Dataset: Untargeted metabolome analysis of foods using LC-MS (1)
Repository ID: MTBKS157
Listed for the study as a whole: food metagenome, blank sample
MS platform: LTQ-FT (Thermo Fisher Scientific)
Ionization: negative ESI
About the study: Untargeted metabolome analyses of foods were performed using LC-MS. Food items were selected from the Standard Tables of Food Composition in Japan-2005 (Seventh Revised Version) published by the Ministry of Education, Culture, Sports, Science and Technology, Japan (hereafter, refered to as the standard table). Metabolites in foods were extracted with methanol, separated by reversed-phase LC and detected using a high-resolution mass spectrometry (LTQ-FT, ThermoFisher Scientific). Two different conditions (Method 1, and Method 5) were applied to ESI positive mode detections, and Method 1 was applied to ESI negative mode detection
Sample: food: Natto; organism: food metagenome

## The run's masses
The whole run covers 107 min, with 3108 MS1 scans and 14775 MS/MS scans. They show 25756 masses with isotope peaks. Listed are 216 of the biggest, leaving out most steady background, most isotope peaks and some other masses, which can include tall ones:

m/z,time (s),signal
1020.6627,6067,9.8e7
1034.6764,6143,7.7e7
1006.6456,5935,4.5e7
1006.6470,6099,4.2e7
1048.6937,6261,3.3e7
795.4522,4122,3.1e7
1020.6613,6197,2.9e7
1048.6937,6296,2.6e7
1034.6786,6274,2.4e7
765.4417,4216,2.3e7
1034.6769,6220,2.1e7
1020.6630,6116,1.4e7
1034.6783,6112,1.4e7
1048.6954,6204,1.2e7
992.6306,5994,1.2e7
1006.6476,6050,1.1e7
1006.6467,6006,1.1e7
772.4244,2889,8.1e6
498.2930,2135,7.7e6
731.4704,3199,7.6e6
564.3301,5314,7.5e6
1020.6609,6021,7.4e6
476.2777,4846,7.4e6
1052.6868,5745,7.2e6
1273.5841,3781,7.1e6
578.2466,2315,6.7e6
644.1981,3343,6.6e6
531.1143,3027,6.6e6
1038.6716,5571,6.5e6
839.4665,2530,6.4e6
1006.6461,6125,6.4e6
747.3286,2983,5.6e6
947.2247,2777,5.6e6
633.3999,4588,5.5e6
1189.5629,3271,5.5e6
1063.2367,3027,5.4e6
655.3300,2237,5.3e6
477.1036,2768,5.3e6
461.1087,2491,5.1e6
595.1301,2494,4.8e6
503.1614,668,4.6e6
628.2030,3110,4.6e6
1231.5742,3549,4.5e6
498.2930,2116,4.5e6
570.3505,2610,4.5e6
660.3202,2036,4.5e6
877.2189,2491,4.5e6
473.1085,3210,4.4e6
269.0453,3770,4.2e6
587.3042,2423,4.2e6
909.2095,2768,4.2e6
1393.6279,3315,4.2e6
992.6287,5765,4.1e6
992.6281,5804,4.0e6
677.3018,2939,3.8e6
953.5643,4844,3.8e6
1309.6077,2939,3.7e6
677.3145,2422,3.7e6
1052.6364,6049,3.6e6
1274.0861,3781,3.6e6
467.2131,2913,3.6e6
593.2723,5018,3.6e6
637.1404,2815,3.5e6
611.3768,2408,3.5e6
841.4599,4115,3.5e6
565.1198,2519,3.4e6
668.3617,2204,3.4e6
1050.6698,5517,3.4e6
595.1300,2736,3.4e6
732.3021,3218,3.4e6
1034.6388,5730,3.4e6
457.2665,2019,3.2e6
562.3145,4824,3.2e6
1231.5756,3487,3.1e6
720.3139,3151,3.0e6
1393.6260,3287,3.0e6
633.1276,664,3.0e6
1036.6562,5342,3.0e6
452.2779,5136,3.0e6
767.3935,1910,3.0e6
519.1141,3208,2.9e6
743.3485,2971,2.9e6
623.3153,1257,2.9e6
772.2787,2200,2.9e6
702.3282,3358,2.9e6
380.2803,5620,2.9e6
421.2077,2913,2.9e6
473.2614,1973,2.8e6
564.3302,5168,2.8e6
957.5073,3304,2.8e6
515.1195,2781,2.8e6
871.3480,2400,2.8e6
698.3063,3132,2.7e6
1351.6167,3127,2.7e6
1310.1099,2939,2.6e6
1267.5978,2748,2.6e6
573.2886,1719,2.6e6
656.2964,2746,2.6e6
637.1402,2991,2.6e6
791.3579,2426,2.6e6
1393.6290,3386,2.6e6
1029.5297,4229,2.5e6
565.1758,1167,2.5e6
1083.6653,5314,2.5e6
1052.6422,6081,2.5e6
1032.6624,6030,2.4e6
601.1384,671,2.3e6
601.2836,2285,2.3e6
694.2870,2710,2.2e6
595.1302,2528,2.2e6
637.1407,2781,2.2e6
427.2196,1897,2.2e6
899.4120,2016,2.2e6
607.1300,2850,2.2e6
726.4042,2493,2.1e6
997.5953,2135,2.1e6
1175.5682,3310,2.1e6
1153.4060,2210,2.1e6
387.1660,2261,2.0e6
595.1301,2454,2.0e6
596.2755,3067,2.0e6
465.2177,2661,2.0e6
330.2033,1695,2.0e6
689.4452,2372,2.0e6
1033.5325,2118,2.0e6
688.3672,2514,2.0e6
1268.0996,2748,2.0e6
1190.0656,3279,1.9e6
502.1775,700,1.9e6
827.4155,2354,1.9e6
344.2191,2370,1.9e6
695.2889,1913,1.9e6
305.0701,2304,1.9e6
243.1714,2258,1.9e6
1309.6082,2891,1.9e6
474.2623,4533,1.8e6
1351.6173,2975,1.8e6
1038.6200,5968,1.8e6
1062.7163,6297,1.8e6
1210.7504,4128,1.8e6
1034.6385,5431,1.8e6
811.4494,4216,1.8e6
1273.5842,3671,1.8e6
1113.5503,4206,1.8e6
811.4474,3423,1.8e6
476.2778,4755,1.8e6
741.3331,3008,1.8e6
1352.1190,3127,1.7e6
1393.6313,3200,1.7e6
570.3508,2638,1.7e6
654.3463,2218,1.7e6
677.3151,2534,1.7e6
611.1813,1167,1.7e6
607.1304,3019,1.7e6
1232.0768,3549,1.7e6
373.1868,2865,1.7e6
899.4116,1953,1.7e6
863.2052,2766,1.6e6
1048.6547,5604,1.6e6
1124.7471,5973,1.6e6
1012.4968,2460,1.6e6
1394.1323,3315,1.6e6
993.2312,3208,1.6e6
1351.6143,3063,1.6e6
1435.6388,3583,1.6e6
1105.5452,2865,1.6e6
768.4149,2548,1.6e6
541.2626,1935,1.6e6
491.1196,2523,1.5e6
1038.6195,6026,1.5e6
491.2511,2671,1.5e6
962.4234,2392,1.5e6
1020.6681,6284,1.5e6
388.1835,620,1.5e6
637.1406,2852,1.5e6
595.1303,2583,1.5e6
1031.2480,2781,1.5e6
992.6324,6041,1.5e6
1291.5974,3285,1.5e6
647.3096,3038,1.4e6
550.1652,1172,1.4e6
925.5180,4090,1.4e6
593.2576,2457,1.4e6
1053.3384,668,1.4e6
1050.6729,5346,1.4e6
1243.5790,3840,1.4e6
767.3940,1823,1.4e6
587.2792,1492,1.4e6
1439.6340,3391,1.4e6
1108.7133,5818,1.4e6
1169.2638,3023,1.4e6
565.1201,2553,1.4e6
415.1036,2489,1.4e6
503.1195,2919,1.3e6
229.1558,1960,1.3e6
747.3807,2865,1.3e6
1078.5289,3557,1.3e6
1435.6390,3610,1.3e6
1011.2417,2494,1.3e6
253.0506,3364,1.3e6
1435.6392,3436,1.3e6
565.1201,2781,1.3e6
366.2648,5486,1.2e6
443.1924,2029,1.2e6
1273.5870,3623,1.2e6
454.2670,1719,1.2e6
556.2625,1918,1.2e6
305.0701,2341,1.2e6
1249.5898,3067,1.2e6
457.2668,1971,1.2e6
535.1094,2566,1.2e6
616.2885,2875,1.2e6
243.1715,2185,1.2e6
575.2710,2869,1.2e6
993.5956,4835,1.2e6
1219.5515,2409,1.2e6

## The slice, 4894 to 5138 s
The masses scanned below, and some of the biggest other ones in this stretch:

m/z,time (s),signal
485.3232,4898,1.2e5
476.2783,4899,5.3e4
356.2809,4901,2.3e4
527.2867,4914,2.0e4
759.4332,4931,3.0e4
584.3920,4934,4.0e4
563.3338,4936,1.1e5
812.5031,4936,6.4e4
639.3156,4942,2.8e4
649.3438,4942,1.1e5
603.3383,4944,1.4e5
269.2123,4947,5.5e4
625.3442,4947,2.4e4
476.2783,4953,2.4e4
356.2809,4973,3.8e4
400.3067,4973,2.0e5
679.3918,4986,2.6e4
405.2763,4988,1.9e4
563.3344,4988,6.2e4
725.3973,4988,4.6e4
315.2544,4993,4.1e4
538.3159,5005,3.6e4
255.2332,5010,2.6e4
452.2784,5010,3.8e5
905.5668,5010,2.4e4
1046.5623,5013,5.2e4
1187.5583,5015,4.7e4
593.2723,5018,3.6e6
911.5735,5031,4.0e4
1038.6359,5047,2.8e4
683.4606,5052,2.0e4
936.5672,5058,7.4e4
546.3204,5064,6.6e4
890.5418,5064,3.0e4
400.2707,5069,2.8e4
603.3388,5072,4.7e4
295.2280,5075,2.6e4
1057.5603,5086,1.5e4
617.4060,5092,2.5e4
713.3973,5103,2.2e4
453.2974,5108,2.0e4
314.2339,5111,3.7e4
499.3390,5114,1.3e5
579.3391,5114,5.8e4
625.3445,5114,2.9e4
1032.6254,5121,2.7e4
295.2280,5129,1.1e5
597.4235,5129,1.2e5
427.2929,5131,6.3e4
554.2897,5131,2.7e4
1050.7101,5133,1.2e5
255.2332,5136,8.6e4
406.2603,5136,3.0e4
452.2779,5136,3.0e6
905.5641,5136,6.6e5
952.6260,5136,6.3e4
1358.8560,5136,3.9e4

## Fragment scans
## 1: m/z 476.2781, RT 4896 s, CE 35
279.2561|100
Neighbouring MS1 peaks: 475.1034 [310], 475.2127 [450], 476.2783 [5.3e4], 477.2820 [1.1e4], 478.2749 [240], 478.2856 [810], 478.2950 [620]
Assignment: A weak lead: LPE 18:2, C23H44NO7P, [M-H]-. A better scan would help confirm this. (p = 0.67)

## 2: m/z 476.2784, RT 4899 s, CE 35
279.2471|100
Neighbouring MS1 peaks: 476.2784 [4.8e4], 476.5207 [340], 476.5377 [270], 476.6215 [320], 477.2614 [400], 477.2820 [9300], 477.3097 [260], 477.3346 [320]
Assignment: A weak lead: LPE 18:2, C23H44NO7P, [M-H]-. A better scan would help confirm this. (p = 0.67)

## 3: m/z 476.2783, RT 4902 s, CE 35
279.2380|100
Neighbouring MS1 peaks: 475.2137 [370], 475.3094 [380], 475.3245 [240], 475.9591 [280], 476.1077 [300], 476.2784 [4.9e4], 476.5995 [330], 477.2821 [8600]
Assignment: Ion formula probably C23H43NO7P-. A better scan would help confirm this.

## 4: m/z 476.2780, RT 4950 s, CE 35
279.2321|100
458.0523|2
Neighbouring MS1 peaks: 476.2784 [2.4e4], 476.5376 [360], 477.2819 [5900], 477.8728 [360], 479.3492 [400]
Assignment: Probably LPE 18:2, C23H44NO7P, as [M-H]-. (p = 0.72).
Peak assignments:
- 279.2321 C18H31O2-

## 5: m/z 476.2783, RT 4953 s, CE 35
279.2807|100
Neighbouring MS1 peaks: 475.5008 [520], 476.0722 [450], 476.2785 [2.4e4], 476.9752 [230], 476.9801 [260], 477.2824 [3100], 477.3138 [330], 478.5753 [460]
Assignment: Ion formula probably C23H43NO7P-. A better scan would help confirm this.

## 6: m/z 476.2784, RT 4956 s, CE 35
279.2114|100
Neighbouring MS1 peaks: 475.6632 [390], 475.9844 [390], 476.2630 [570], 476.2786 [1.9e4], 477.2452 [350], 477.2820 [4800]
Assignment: A weak lead: LPE 18:2, C23H44NO7P, [M-H]-. A better scan would help confirm this. (p = 0.67)

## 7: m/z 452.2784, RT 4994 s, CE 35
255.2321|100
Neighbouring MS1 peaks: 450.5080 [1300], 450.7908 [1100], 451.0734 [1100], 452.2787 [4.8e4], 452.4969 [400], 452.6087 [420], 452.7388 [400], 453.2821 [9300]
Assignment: A weak lead: LPE 16:0, C21H44NO7P, [M-H]-. (p = 0.51).
Peak assignments:
- 255.2321 C16H31O2-

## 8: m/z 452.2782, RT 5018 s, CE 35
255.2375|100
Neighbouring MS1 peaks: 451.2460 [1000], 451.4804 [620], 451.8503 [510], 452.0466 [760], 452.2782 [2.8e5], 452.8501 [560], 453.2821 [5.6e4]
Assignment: Ion formula probably C21H43NO7P-. A better scan would help confirm this.

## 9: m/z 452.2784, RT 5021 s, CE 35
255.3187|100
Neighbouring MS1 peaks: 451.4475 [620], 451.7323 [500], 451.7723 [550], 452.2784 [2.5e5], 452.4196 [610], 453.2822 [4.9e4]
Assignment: Ion formula probably C21H43NO7P-. A better scan would help confirm this. Some main peaks are unassigned, so the spectrum may be mixed.

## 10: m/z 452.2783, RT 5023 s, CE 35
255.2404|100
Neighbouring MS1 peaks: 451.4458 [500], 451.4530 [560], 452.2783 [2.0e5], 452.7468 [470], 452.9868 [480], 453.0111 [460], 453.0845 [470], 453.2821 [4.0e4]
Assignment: Ion formula probably C21H43NO7P-. A better scan would help confirm this.

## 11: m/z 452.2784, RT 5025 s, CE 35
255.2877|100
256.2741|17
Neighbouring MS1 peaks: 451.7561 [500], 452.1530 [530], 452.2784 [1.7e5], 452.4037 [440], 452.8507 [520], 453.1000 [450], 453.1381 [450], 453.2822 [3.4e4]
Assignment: Ion formula probably C21H43NO7P-. A better scan would help confirm this. Some main peaks are unassigned, so the spectrum may be mixed.

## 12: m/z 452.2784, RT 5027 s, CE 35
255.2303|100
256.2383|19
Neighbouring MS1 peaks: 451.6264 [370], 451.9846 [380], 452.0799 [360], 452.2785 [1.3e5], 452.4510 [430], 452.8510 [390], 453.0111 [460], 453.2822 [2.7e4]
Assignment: Ion formula probably C21H43NO7P-. A better scan would help confirm this.

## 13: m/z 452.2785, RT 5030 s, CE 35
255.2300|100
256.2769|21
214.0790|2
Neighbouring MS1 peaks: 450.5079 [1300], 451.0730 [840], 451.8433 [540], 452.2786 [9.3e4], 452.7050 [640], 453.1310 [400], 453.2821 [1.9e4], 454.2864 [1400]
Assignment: A weak lead: LPE 16:0, C21H44NO7P, [M-H]-.

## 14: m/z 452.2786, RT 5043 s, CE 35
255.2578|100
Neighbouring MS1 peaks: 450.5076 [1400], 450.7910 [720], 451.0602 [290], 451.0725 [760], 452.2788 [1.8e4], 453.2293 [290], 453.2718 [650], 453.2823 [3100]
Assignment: A weak lead: LPE 16:0, C21H44NO7P, [M-H]-. A better scan would help confirm this. (p = 0.67)

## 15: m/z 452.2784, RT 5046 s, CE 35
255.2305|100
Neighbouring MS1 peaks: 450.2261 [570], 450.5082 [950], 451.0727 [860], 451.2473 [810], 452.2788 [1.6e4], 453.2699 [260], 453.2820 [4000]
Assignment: Probably LPE 16:0, C21H44NO7P, as [M-H]-. (p = 0.72).
Peak assignments:
- 255.2305 C16H31O2-

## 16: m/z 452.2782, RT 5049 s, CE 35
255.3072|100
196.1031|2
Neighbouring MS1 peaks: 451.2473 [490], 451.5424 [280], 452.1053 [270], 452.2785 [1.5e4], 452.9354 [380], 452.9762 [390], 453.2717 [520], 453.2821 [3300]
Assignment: A weak lead: LPE 16:0, C21H44NO7P, [M-H]-. A better scan would help confirm this. (p = 0.67).
Peak assignments:
- 255.3072 C18H39-

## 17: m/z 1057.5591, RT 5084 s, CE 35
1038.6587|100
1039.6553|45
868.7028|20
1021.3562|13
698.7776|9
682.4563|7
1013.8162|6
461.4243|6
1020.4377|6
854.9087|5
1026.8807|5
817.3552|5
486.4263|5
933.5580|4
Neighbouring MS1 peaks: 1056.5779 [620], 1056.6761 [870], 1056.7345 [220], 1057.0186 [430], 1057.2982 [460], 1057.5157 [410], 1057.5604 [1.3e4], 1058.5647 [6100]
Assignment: Ion formula probably C53H85O21-. Some main peaks are unassigned, so the spectrum may be mixed.

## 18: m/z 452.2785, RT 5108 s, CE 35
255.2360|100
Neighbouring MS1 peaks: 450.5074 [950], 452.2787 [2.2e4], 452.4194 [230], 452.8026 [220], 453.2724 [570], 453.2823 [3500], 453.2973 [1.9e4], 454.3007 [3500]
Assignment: Ion formula probably C21H43NO7P-. Some main peaks are unassigned, so the spectrum may be mixed.

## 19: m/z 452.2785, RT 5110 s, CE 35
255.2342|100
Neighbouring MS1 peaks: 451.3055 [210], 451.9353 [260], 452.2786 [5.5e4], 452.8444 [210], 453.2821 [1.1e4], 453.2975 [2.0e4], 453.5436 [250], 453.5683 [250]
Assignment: A weak lead: LPE 16:0, C21H44NO7P, [M-H]-. (p = 0.65).
Peak assignments:
- 255.2342 C16H31O2-

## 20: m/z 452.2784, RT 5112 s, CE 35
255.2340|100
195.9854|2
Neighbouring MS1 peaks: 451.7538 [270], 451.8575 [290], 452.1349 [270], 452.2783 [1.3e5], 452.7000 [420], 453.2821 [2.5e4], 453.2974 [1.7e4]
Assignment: A weak lead: LPE 16:0, C21H44NO7P, [M-H]-. (p = 0.65).
Peak assignments:
- 255.2340 C16H31O2-

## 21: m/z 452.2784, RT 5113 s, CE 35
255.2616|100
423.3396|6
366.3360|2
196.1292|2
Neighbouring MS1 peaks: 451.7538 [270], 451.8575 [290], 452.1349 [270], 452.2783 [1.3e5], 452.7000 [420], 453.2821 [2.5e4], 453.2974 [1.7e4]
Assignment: Ion formula probably C21H43NO7P-. A better scan would help confirm this.

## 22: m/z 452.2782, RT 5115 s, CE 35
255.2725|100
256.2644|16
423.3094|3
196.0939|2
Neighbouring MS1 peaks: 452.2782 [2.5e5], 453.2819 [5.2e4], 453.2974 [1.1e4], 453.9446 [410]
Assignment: Ion formula probably C21H43NO7P-. A better scan would help confirm this. Some main peaks are unassigned, so the spectrum may be mixed.

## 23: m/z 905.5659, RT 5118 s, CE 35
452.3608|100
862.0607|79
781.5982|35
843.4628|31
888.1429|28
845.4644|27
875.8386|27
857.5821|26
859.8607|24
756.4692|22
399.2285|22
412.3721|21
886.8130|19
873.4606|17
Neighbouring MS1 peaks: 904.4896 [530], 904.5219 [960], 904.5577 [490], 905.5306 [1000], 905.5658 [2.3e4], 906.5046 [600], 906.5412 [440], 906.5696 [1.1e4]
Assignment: Ion formula probably C42H87N2O14P2-. This ion alone may not settle the call. Some main peaks are unassigned, so the spectrum may be mixed.

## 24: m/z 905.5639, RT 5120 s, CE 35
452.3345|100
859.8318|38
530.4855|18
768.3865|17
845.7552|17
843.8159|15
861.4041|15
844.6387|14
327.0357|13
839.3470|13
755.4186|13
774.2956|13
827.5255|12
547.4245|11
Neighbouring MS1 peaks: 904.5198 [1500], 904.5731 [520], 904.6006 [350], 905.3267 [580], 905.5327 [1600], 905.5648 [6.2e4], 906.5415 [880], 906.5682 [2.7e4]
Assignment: A weak lead: LPE 16:0, C21H44NO7P, [2M-H]-. This ion alone may not settle the call. (p = 0.57).
Peak assignments:
- 755.4186 C31H69N2O14P2-

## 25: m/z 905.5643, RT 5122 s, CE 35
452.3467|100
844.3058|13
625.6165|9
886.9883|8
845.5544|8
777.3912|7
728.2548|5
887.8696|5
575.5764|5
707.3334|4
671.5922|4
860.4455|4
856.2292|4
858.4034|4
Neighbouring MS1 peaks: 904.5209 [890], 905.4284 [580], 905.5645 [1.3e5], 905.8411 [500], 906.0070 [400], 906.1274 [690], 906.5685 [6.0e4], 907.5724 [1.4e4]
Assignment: A weak lead: LPE 16:0, C21H44NO7P, [2M-H]-. This ion alone may not settle the call. (p = 0.52).
Peak assignments:
- 707.3334 C28H57N2O14P2-

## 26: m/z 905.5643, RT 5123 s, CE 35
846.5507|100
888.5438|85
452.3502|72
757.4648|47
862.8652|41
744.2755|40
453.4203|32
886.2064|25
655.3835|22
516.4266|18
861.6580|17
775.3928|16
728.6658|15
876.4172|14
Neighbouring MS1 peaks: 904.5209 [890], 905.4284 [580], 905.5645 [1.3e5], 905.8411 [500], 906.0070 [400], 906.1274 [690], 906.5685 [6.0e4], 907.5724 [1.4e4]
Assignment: A weak lead: LPE 16:0, C21H44NO7P, [2M-H]-. This ion alone may not settle the call. (p = 0.55).
Peak assignments:
- 516.4266 C29H58NO6-
- 888.5438 C42H84NO14P2- (loss of NH3)

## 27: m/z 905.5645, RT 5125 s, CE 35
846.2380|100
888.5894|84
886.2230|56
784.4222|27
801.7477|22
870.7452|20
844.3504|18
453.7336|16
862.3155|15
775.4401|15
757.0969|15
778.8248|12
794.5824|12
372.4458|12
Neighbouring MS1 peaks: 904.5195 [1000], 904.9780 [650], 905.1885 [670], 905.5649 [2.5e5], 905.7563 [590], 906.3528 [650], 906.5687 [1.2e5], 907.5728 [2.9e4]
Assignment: Ion formula probably C42H87N2O14P2-. This ion alone may not settle the call. Some main peaks are unassigned, so the spectrum may be mixed.

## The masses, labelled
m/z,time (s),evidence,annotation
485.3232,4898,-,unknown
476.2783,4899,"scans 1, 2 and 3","tentatively LPE 18:2, C23H44NO7P [M-H]-"
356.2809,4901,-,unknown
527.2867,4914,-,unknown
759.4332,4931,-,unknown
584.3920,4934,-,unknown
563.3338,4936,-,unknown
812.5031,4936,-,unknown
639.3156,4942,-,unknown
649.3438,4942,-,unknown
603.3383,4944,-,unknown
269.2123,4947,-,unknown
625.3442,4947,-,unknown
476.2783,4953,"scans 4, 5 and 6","likely LPE 18:2, C23H44NO7P [M-H]-"
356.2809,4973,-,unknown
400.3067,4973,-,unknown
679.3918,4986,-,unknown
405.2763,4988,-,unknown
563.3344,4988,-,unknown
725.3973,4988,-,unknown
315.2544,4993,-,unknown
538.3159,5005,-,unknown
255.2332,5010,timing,probably an in-source fragment of the molecule that gives 452.2784 (likely LPE 16:0)
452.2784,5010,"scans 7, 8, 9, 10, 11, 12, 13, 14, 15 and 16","likely LPE 16:0, C21H44NO7P [M-H]-"
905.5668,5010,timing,probably [2M-H]- of the molecule that gives 452.2784 (likely LPE 16:0)
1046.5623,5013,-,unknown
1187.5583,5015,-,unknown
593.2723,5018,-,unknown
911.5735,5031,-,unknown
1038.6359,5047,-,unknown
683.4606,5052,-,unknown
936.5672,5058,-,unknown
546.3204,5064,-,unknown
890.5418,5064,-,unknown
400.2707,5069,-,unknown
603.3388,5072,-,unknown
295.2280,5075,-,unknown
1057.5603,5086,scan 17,tentatively C53H85O21- (the spectrum may be mixed)
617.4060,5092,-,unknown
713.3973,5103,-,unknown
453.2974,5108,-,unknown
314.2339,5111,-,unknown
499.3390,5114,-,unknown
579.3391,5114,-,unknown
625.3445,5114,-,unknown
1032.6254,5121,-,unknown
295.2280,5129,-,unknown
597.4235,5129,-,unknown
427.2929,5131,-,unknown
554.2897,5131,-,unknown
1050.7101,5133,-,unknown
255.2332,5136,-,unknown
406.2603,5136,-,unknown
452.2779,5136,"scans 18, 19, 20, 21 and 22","tentatively LPE 16:0, C21H44NO7P [M-H]-"
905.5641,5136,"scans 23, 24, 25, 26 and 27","tentatively LPE 16:0, C21H44NO7P [2M-H]-"
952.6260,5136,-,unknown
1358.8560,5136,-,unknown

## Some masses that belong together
- At 5010 s, 3 masses probably come from one molecule, likely LPE 16:0 (C21H44NO7P): 452.2784 [M-H]-, 905.5668 [2M-H]- and 255.2332 fragment.